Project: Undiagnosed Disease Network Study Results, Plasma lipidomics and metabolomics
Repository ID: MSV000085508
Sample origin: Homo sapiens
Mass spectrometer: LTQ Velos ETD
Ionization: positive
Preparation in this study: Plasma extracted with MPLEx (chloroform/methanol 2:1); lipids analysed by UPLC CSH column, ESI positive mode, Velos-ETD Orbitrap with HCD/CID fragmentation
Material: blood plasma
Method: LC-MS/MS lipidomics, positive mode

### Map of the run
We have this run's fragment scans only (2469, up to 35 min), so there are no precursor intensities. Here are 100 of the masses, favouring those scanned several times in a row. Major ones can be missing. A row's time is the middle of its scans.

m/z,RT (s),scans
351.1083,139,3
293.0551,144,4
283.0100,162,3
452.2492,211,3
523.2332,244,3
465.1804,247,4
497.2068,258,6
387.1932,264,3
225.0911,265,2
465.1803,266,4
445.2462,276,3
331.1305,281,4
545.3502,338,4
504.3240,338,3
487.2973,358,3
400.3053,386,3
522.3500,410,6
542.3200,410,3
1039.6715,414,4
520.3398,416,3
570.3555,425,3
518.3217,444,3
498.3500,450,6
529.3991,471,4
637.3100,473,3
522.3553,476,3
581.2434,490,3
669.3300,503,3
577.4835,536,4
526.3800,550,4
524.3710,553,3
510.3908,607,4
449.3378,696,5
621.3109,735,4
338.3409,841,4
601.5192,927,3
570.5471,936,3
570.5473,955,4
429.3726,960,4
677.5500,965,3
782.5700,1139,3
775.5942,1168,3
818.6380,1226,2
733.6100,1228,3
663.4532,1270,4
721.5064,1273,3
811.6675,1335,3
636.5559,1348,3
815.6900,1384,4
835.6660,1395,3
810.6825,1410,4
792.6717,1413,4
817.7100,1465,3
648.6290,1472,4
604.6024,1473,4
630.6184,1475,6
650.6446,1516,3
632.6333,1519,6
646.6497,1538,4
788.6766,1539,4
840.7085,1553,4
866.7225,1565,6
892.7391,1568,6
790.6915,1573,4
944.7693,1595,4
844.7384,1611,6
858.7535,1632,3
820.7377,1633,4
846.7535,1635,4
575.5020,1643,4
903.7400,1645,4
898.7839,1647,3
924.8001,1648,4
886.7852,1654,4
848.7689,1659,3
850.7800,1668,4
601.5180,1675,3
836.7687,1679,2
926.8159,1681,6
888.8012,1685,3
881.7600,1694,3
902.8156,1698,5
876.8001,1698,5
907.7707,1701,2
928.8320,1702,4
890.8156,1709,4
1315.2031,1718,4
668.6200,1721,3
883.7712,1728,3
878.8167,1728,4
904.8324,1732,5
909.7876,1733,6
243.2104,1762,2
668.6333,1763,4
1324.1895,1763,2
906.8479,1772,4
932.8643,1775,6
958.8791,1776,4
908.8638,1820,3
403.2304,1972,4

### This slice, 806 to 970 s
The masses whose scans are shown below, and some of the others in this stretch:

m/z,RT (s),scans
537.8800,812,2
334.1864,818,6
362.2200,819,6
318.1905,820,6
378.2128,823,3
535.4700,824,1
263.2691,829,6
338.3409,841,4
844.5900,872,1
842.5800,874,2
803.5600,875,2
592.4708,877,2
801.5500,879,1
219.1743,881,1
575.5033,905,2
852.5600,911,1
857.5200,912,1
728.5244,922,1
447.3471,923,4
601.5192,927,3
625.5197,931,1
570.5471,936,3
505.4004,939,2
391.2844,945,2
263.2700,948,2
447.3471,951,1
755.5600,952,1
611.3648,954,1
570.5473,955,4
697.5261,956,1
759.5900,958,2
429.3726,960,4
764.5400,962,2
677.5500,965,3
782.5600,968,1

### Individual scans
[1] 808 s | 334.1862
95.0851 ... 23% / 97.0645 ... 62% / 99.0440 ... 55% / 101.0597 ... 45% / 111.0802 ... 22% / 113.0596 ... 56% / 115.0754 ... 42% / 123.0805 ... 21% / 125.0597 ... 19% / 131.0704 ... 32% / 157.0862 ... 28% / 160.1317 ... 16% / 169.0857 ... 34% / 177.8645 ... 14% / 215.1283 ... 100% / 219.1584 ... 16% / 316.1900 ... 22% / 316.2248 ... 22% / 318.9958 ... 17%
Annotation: Best ion formula, uncertain: C15H28NO7+. The call may need more than this one scan.
Fragment ions: 219.1584 C11H23O4+ loss of C4H5NO3; 215.1283 C11H19O4+ loss of C4H9NO3; 169.0857 C9H13O3+ loss of C6H15NO4; 157.0862 C8H13O3+ loss of C7H15NO4; 131.0704 C6H11O3+; 125.0597 C7H9O2+; 123.0805 C8H11O+; 115.0754 C6H11O2+; 113.0596 C6H9O2+; 111.0802 C7H11O+; 101.0597 C5H9O2+; 99.0440 C5H7O2+; 97.0645 C6H9O+; 95.0851 C7H11+

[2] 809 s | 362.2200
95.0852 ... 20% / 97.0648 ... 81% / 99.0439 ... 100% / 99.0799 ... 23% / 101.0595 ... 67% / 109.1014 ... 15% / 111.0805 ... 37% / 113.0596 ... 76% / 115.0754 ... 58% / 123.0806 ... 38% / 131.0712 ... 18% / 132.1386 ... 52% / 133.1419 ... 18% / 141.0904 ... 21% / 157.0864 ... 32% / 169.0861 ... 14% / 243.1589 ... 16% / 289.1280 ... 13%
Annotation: Fragments with one fitting formula: 157.0864 C8H13O3+, 132.1386 C7H18NO+, 123.0806 C8H11O+, 115.0754 C6H11O2+, 113.0596 C6H9O2+, 111.0805 C7H11O+, 109.1014 C8H13+, 101.0595 C5H9O2+, 97.0648 C6H9O+, 95.0852 C7H11+. Formula: undetermined. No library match.

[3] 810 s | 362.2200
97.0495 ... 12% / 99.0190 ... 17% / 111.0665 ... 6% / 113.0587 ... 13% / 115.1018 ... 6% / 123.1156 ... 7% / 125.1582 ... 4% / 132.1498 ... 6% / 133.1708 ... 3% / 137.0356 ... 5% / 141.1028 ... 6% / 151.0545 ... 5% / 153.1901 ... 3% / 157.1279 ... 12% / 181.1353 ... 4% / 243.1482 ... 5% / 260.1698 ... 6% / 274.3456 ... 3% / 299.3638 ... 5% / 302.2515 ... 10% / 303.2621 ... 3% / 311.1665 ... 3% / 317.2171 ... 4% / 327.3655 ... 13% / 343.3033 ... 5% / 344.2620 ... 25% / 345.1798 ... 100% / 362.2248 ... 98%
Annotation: Fragments with one fitting formula: 141.1028 C7H13N2O+, 132.1498 C6H18N3+, 111.0665 C4H7N4+, 99.0190 C3H3N2O2+. Formula: undetermined. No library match.

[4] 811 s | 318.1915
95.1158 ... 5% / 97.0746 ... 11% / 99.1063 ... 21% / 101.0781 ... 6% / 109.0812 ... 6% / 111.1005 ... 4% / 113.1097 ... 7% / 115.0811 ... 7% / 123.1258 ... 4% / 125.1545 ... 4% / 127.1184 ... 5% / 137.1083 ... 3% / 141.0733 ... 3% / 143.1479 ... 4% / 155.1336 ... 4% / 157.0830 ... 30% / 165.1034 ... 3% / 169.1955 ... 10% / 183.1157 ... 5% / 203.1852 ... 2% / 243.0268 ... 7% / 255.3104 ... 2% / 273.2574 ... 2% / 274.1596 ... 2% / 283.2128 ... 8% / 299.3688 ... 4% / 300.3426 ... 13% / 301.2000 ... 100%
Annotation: The ion is C15H28NO6+. This scan alone may not settle the call. Some main peaks are unassigned, so the spectrum may be mixed.

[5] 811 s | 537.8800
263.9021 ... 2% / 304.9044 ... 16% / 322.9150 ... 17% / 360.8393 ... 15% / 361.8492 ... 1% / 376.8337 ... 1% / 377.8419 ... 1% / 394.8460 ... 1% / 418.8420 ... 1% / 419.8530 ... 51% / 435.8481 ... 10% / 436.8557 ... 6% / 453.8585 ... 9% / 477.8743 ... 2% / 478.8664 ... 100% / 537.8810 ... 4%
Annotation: Reads as inorganic or metal-containing ion.

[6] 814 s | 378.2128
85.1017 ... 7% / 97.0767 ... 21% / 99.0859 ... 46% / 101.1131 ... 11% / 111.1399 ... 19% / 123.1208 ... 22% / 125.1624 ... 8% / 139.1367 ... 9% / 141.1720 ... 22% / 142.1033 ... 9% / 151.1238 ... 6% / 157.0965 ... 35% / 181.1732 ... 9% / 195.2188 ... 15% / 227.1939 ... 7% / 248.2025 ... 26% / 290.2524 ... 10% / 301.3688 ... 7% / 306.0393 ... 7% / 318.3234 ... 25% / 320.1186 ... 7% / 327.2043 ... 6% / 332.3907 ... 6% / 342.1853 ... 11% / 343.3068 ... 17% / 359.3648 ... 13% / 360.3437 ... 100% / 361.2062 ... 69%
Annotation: Best ion formula, uncertain: C17H32NO8+. This scan alone may not settle the call.

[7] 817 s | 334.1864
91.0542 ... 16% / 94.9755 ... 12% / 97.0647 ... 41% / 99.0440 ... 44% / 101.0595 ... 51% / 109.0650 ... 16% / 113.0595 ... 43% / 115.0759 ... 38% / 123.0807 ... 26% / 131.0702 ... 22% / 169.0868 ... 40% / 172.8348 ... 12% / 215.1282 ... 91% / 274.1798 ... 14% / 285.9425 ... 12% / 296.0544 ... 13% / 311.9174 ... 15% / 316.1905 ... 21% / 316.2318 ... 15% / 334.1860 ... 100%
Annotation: Best ion formula, uncertain: C15H28NO7+. The call may need more than this one scan.
Fragment ions: 334.1860 precursor; 215.1282 C11H19O4+ loss of C4H9NO3; 169.0868 C9H13O3+ loss of C6H15NO4; 131.0702 C6H11O3+; 123.0807 C8H11O+; 115.0759 C6H11O2+; 113.0595 C6H9O2+; 109.0650 C7H9O+; 101.0595 C5H9O2+; 99.0440 C5H7O2+; 97.0647 C6H9O+; 91.0542 C7H7+

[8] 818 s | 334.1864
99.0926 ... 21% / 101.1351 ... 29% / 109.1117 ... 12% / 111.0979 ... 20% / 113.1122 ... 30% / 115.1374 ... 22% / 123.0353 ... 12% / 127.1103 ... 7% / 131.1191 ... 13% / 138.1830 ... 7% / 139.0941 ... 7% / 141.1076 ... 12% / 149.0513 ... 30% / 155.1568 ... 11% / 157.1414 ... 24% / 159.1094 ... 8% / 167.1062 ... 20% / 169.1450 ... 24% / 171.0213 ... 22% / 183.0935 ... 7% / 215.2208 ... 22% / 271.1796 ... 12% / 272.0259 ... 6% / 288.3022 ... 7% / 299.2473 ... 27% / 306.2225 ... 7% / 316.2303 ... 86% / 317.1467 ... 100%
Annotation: Fragments with one fitting formula: 169.1450 C8H17N4+. Formula: undetermined. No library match.

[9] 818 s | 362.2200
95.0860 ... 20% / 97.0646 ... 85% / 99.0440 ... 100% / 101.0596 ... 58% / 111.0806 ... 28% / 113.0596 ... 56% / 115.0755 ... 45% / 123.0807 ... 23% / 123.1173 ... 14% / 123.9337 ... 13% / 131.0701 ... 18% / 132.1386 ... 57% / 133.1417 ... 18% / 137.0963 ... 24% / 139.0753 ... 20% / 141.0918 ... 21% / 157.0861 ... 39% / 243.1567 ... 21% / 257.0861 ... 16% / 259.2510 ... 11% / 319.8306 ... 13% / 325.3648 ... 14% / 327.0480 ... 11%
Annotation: Fragments with one fitting formula: 157.0861 C8H13O3+, 141.0918 C8H13O2+, 137.0963 C9H13O+, 132.1386 C7H18NO+, 123.1173 C9H15+, 123.0807 C8H11O+, 115.0755 C6H11O2+, 113.0596 C6H9O2+, 111.0806 C7H11O+, 101.0596 C5H9O2+, 99.0440 C5H7O2+, 95.0860 C7H11+. Formula: undetermined. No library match.

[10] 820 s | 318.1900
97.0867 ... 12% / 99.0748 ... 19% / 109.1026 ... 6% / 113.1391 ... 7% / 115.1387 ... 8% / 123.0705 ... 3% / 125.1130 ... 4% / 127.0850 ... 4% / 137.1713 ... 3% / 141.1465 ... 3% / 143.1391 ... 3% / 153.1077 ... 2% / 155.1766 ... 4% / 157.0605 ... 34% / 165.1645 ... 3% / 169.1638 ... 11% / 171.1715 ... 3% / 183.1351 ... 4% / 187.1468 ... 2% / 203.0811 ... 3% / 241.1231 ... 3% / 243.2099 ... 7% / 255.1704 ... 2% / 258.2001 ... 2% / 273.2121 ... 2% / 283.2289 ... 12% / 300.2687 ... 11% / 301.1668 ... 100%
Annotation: The ion is C15H28NO6+. This scan alone may not settle the call.

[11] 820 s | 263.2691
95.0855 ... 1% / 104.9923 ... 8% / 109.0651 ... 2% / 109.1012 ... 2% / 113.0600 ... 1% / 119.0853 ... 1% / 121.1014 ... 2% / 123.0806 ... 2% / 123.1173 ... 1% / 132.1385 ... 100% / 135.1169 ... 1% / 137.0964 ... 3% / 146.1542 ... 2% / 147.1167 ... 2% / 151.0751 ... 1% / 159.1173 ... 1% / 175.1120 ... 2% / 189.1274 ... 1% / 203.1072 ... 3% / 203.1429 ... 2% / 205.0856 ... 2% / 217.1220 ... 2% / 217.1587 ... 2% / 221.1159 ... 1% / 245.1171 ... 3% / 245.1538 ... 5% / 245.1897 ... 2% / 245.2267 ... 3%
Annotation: Best ion formula, uncertain: C14H35N2O2+.
Fragment ions: 132.1385 C7H18NO+ loss of C7H17NO

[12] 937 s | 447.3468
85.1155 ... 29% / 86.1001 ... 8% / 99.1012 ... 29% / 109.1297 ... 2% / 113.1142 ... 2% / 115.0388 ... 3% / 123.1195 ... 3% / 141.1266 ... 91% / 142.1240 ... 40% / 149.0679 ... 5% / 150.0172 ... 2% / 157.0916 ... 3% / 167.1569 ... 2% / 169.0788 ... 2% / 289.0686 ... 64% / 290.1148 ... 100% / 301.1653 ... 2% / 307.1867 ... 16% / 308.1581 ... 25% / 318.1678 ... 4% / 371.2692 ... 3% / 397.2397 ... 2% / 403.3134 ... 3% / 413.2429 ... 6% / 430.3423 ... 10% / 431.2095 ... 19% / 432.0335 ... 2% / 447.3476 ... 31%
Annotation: Best ion formula, uncertain: C28H47O4+. This scan alone may not settle the call. Some main peaks are unassigned, so the spectrum may be mixed.

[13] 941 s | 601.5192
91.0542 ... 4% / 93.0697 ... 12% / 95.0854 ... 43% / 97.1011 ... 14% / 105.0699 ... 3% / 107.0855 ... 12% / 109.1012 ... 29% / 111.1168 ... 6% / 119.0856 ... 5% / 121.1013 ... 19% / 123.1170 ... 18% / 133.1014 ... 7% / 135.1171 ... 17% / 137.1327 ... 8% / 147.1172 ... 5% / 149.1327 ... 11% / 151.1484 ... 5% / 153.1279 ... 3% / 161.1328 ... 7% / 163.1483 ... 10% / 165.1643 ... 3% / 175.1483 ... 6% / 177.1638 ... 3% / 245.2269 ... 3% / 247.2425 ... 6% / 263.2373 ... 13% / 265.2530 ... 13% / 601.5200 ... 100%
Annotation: C39H69O4+; most likely C39H70O5 as [M+H-H2O]+. No structure assigned.
Fragment ions: 601.5200 precursor; 265.2530 C18H33O+; 263.2373 C18H31O+; 247.2425 C18H31+; 245.2269 C18H29+; 177.1638 C13H21+; 175.1483 C13H19+; 165.1643 C12H21+; 163.1483 C12H19+; 161.1328 C12H17+; 153.1279 C10H17O+; 151.1484 C11H19+; 149.1327 C11H17+; 147.1172 C11H15+; 137.1327 C10H17+; 135.1171 C10H15+; 133.1014 C10H13+; 123.1170 C9H15+; 121.1013 C9H13+; 119.0856 C9H11+; 111.1168 C8H15+; 109.1012 C8H13+; 107.0855 C8H11+; 105.0699 C8H9+; 97.1011 C7H13+; 95.0854 C7H11+; 93.0697 C7H9+; 91.0542 C7H7+

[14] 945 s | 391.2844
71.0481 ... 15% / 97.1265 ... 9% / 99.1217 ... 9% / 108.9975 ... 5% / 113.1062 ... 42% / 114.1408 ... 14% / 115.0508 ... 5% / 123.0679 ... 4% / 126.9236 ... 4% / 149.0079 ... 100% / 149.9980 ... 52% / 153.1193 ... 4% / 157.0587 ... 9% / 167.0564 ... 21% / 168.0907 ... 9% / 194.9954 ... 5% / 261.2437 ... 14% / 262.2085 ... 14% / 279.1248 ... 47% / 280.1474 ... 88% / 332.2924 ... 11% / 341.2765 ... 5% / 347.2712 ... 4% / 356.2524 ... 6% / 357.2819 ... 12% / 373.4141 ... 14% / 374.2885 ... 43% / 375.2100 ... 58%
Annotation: Best ion formula, uncertain: C24H39O4+. This scan alone may not settle the call. Some main peaks are unassigned, so the spectrum may be mixed.

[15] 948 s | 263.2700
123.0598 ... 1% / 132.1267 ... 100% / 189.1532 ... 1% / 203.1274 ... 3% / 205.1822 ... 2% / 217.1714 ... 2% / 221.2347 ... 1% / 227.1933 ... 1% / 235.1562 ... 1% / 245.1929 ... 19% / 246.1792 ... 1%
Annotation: Best ion formula, uncertain: C14H35N2O2+. This scan alone may not settle the call.

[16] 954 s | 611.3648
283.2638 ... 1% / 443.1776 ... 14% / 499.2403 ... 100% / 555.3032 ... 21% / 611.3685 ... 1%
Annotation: Best ion formula, uncertain: C40H52O3P+. Class: Benzene and substituted derivatives.
Possible structures for C40H51O3P [M+H]+ (probability): CC(C)(C)c1ccc(OP(Oc2ccc(-c3ccccc3)cc2)Oc2ccc(C(C)(C)C)cc2C(C)(C)C)c(C(C)(C)C)c1 (in silico): 10%; other: 90%
Fragment ions: 611.3685 precursor; 555.3032 C36H44O3P+ loss of C4H8; 499.2403 C32H36O3P+ loss of C8H16; 443.1776 C28H28O3P+ loss of C12H24

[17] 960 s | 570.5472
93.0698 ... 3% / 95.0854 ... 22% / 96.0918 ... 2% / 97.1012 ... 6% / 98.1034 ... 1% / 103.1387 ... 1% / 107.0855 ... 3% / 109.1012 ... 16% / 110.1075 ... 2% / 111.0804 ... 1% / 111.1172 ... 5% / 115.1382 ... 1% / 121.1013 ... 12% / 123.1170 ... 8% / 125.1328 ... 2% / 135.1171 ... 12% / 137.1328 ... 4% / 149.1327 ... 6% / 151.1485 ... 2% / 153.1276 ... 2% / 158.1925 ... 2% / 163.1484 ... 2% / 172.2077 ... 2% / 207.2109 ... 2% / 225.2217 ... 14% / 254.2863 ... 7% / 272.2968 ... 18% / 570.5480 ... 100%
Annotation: Fragments with one fitting formula: 163.1484 C12H19+, 153.1276 C10H17O+, 151.1485 C11H19+, 149.1327 C11H17+, 137.1328 C10H17+, 135.1171 C10H15+, 125.1328 C9H17+, 123.1170 C9H15+, 121.1013 C9H13+, 111.1172 C8H15+, 111.0804 C7H11O+, 109.1012 C8H13+, 107.0855 C8H11+, 97.1012 C7H13+, 95.0854 C7H11+, 93.0698 C7H9+. Formula: undetermined. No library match.

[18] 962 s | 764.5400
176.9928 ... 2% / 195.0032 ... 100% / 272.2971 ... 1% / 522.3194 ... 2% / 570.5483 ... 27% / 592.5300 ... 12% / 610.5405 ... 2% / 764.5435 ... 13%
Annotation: Best ion formula, uncertain: C40H79NO10P+. This scan alone may not settle the call. Some main peaks are unassigned, so the spectrum may be mixed.

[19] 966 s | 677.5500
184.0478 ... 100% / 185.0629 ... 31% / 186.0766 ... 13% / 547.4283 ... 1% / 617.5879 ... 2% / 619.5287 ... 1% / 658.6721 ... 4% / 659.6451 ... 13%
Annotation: Reads as inorganic or metal-containing ion. This scan alone may not settle the call.

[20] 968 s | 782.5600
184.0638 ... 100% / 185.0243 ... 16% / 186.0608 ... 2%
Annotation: Best ion formula, uncertain: C44H79NO8P+. What was isolated is the M+2 isotope of that ion.

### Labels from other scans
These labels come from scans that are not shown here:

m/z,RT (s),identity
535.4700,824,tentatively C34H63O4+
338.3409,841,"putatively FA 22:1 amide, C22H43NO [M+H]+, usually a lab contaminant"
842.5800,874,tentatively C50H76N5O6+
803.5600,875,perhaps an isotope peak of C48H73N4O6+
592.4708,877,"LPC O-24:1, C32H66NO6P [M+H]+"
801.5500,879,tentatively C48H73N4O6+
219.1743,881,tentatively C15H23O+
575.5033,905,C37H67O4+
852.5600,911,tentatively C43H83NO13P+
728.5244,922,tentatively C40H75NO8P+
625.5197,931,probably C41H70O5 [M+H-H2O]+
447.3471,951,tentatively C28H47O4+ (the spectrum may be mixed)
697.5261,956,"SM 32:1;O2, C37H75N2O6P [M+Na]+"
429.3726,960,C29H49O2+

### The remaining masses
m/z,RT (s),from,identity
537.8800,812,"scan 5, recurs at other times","probably an inorganic or metal-containing ion (perhaps background, or a peak's tail)"
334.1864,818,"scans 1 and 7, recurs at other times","tentatively C15H28NO7+ (perhaps background, or a peak's tail)"
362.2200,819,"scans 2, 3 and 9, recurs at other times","not assigned (perhaps background, or a peak's tail)"
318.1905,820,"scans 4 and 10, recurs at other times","probably C15H28NO6+ (the spectrum may be mixed) (perhaps background, or a peak's tail)"
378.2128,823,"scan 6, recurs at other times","tentatively C17H32NO8+ (perhaps background, or a peak's tail)"
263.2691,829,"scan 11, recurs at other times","tentatively C14H35N2O2+ (perhaps background, or a peak's tail)"
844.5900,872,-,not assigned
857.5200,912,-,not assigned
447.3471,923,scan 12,tentatively C28H47O4+ (the spectrum may be mixed)
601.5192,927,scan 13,probably C39H70O5 [M+H-H2O]+
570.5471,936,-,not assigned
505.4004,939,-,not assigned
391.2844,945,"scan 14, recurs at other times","tentatively C24H39O4+ (the spectrum may be mixed) (perhaps background, or a peak's tail)"
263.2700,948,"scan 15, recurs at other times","tentatively C14H35N2O2+ (perhaps background, or a peak's tail)"
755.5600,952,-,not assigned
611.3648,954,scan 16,tentatively C40H52O3P+
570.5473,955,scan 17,not assigned
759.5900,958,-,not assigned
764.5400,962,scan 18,tentatively C40H79NO10P+ (the spectrum may be mixed)
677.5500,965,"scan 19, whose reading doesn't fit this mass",not assigned
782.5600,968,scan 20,perhaps an isotope peak of C44H79NO8P+